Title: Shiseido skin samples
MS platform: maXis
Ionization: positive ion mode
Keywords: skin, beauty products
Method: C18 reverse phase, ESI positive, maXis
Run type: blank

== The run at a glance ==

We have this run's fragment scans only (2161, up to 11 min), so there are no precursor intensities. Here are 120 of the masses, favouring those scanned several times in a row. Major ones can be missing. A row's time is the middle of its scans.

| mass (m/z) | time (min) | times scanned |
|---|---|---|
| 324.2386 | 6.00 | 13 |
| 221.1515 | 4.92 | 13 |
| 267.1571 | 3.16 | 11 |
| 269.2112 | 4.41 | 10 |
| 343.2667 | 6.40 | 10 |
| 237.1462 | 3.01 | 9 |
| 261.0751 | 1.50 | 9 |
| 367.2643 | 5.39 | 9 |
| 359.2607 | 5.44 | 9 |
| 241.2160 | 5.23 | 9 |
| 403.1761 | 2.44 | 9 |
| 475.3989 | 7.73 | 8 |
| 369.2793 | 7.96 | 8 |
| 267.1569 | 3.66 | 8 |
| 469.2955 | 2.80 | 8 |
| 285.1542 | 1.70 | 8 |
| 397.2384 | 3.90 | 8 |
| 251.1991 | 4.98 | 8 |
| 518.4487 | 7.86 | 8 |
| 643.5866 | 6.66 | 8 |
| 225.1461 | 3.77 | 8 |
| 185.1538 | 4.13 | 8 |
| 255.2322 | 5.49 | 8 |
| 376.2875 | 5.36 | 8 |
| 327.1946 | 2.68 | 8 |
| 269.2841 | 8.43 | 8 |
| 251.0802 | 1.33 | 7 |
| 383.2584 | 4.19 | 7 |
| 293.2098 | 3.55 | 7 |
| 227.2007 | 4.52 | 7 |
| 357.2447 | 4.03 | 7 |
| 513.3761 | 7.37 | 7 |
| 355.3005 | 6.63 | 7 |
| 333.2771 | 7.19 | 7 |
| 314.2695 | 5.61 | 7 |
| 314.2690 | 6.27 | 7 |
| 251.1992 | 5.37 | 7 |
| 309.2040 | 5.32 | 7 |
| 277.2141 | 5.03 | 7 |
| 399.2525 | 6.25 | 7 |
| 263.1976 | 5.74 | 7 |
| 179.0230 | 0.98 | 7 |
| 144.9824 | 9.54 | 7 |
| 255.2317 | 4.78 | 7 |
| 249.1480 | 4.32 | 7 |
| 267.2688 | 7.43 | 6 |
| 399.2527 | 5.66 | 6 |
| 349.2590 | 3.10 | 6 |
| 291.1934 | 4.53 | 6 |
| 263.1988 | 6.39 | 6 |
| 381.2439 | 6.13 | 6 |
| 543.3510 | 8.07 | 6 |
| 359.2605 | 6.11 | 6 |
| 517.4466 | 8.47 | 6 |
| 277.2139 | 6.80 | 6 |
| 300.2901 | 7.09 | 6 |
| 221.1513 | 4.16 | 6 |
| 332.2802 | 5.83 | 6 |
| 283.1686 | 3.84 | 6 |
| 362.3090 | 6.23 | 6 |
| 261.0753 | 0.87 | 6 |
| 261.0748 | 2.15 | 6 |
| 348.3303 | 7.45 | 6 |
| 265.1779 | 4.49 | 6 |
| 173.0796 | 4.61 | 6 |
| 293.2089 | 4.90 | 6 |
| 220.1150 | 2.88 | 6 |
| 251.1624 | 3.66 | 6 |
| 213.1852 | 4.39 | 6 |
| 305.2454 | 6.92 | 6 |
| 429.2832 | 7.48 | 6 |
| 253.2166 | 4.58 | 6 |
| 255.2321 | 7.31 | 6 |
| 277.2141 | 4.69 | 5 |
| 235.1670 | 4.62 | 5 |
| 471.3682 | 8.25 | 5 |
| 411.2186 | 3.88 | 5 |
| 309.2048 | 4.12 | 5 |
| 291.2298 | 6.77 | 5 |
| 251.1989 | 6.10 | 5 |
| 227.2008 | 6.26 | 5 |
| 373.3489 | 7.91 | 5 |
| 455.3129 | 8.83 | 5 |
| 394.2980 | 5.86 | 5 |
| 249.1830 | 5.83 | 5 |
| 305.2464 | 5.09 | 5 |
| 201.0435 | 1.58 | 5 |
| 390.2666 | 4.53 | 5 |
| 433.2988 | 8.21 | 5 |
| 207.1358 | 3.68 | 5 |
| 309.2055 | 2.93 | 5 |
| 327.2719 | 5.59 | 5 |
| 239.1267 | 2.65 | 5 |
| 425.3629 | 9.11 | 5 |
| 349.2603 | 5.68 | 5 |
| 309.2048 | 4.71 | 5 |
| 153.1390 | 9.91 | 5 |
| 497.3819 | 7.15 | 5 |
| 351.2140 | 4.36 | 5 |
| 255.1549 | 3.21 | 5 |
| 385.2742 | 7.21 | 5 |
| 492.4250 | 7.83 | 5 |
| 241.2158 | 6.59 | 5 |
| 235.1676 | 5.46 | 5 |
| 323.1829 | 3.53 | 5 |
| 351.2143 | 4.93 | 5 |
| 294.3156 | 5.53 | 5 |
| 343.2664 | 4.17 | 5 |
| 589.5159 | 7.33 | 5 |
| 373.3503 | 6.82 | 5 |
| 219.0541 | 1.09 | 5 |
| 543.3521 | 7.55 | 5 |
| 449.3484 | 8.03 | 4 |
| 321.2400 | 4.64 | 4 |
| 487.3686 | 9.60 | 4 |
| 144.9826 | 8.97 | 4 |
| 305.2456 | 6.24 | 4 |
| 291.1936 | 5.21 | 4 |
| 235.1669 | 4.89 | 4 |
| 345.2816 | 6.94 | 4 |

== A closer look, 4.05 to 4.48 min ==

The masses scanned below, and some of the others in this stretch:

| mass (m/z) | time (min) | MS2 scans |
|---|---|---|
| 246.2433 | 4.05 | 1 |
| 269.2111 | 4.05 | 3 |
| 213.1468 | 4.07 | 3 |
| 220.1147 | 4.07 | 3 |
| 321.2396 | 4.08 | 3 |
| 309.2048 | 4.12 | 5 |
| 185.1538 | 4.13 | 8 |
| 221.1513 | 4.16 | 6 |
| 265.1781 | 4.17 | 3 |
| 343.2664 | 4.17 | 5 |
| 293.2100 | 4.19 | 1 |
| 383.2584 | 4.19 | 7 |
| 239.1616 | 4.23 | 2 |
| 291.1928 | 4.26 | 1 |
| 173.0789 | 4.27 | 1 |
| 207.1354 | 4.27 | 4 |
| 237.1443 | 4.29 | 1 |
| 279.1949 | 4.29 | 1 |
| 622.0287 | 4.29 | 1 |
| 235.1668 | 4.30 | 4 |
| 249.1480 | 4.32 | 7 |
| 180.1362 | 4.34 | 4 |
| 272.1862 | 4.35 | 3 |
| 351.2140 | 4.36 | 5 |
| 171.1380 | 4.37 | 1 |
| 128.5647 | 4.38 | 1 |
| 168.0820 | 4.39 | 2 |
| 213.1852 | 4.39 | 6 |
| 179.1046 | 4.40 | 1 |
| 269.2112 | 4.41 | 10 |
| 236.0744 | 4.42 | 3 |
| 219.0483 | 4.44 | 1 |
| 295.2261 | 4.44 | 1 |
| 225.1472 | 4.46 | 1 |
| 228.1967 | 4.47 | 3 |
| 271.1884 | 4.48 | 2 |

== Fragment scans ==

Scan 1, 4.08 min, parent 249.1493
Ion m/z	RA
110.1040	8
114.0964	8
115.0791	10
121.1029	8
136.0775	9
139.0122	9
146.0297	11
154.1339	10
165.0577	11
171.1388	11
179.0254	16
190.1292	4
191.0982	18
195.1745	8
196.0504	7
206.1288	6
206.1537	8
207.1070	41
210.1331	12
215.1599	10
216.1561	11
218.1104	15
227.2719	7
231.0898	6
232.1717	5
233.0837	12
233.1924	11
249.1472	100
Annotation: Tentative composition C13H22NaO3+. This ion alone may not settle the call.

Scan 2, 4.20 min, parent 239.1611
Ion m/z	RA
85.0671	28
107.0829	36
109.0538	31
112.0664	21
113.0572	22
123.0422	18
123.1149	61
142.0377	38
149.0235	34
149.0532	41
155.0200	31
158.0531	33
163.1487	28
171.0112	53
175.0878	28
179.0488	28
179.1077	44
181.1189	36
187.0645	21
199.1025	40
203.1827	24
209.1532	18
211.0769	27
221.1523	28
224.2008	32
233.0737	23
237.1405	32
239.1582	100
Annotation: Precursor loses H2O to 221.1523, HCl to 203.1827. No formula scored well. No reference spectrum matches.

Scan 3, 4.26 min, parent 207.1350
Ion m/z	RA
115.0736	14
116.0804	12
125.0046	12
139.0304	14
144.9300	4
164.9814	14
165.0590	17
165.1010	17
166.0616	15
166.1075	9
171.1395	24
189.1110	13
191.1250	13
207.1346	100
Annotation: The ion is C11H20NaO2+. This ion alone may not settle the call.

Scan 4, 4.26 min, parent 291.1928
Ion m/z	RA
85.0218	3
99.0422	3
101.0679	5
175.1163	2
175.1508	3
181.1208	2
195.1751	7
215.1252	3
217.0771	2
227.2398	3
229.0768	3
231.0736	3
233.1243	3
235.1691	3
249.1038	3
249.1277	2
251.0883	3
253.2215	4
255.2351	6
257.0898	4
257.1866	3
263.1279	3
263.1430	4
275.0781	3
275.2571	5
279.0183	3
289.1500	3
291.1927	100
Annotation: Tentative composition C16H28NaO3+. This ion alone may not settle the call.

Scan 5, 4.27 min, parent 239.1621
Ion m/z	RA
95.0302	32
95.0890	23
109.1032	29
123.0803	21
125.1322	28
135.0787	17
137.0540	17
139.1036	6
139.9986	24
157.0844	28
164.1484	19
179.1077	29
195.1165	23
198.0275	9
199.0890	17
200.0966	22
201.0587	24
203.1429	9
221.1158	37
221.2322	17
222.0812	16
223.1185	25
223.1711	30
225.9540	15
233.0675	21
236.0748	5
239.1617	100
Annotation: Precursor loses 2 H2O to 203.1429. Small ions: 125.1322 C9H17+, 109.1032 C8H13+. No formula scored well. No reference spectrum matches.

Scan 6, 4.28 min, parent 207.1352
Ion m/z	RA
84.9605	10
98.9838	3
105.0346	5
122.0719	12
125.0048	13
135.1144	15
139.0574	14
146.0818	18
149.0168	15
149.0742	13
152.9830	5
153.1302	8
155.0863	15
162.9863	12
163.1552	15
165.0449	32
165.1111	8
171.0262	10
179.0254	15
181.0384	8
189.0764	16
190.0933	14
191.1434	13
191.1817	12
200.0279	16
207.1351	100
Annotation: The ion is C11H20NaO2+. This ion alone may not settle the call. Much of the strong signal is not assigned to this ion.

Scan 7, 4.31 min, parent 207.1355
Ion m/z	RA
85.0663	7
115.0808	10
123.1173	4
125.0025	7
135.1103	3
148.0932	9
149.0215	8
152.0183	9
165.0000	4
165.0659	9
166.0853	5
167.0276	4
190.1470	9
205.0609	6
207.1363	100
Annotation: The ion is C11H20NaO2+. This ion alone may not settle the call.

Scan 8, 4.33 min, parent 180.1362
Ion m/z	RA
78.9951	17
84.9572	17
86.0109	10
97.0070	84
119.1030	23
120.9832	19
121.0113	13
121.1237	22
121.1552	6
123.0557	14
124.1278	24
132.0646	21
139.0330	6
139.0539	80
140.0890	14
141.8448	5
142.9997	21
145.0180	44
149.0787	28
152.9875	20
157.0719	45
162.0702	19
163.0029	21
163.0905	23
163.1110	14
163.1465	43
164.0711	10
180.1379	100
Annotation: Tentative composition C9H19NNaO+. This ion alone may not settle the call. Much of the strong signal is not assigned to this ion.

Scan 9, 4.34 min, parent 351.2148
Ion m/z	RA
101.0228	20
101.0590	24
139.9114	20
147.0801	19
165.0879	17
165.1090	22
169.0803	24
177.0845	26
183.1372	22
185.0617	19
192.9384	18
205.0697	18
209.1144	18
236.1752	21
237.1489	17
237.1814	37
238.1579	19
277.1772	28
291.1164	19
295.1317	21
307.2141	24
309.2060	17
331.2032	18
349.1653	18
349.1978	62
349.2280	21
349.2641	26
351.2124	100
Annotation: Tentative composition C18H32NaO5+. This spectrum alone may not be enough to confirm it.

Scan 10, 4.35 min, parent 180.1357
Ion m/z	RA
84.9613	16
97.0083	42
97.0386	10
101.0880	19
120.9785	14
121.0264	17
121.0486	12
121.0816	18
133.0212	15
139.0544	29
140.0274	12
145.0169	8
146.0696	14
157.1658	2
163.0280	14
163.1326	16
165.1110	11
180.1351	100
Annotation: Tentative composition C9H19NNaO+. This ion alone may not settle the call.

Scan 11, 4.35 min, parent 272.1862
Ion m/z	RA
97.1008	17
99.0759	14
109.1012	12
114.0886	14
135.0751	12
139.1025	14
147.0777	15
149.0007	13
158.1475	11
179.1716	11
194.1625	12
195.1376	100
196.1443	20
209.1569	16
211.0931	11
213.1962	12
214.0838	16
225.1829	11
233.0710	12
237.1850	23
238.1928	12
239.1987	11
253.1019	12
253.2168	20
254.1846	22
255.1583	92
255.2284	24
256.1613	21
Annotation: Tentative composition C14H26NO4+.

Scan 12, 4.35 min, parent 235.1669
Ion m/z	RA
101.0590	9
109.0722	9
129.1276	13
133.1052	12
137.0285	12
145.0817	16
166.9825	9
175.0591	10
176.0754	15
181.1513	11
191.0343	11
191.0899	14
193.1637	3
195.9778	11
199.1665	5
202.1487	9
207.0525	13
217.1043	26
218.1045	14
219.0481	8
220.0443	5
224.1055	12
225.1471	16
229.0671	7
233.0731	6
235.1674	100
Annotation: Tentative composition C13H24NaO2+. This ion alone may not settle the call.

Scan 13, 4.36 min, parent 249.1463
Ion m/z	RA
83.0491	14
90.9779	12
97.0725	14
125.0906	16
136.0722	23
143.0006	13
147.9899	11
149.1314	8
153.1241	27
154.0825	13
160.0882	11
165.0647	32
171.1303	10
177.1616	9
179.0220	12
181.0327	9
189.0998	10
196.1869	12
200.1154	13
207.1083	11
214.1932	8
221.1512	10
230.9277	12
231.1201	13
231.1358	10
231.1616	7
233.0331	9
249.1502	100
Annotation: Precursor loses H2O to 231.1358, CO to 221.1512. No formula scored well. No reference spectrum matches.

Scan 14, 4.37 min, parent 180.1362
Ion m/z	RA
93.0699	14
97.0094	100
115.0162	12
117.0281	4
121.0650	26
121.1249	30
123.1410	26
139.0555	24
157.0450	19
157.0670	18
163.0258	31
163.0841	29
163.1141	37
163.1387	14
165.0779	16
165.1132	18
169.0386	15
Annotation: Tentative composition C9H19NNaO+. This ion alone may not settle the call. Much of the strong signal is not assigned to this ion.

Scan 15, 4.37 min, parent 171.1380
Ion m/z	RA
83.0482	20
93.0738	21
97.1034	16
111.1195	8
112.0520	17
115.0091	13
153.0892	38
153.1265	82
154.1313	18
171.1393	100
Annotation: Likely formula C10H18O2 ([M+H]+, ion C10H19O2+).

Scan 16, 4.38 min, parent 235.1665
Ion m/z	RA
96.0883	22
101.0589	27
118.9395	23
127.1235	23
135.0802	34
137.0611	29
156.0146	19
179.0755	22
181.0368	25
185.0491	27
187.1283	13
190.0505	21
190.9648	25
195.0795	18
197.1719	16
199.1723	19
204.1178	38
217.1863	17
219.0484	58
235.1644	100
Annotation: Tentative composition C13H24NaO2+. This ion alone may not settle the call. Much of the strong signal is not assigned to this ion.

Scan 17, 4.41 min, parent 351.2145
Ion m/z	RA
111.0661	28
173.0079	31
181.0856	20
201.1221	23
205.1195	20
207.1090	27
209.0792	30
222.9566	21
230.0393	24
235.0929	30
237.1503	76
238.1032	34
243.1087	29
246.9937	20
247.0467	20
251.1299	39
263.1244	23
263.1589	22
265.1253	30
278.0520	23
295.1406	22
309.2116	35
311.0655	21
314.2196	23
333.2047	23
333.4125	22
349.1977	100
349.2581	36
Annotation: Precursor loses H2O to 333.2047. Tentative formulas, best first: C15H31N2O7+ 0.11. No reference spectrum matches.

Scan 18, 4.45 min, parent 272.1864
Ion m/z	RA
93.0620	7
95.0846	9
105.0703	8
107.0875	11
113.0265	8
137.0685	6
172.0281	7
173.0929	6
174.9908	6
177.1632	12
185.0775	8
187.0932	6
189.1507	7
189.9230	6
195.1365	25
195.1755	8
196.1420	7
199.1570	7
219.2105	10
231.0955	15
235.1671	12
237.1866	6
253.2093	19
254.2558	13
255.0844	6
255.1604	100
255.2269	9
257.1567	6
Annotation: Precursor loses NH3 to 255.1604. Tentative formulas, best first: C14H26NO4+ 0.68. If C14H26NO4+: fragments: 255.1604 C14H23O4+, 195.1755 C13H23O+, 195.1365 C12H19O2+, 177.1632 C13H21+, 107.0875 C8H11+, 105.0703 C8H9+, 95.0846 C7H11+. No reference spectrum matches.

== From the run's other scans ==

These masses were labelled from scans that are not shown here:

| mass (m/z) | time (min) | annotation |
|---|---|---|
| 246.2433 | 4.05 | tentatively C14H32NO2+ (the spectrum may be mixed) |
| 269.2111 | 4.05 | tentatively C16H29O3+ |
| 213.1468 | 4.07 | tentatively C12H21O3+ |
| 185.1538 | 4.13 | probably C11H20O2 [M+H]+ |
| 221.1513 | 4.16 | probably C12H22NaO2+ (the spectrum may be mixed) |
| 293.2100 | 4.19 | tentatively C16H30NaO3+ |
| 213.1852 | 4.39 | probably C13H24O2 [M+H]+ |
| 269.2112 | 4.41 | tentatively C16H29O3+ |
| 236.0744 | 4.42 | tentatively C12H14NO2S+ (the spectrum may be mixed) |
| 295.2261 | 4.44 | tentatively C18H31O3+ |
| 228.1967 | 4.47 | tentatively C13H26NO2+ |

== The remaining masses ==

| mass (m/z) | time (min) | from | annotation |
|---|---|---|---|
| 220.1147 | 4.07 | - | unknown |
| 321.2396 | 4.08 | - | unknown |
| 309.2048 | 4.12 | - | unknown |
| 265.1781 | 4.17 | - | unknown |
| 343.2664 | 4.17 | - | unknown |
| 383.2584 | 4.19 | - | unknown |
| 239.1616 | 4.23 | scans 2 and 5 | unknown |
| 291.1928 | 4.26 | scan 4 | tentatively C16H28NaO3+ |
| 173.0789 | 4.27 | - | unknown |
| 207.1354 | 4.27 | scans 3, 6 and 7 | probably C11H20NaO2+ |
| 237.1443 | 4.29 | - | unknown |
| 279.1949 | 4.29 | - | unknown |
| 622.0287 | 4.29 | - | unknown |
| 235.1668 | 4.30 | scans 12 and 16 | tentatively C13H24NaO2+ |
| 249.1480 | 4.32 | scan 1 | tentatively C13H22NaO3+ |
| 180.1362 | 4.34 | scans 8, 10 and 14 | tentatively C9H19NNaO+ (the spectrum may be mixed) |
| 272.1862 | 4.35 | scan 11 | tentatively C14H26NO4+ |
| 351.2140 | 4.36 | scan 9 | tentatively C18H32NaO5+ |
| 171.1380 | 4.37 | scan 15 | probably C10H18O2 [M+H]+ |
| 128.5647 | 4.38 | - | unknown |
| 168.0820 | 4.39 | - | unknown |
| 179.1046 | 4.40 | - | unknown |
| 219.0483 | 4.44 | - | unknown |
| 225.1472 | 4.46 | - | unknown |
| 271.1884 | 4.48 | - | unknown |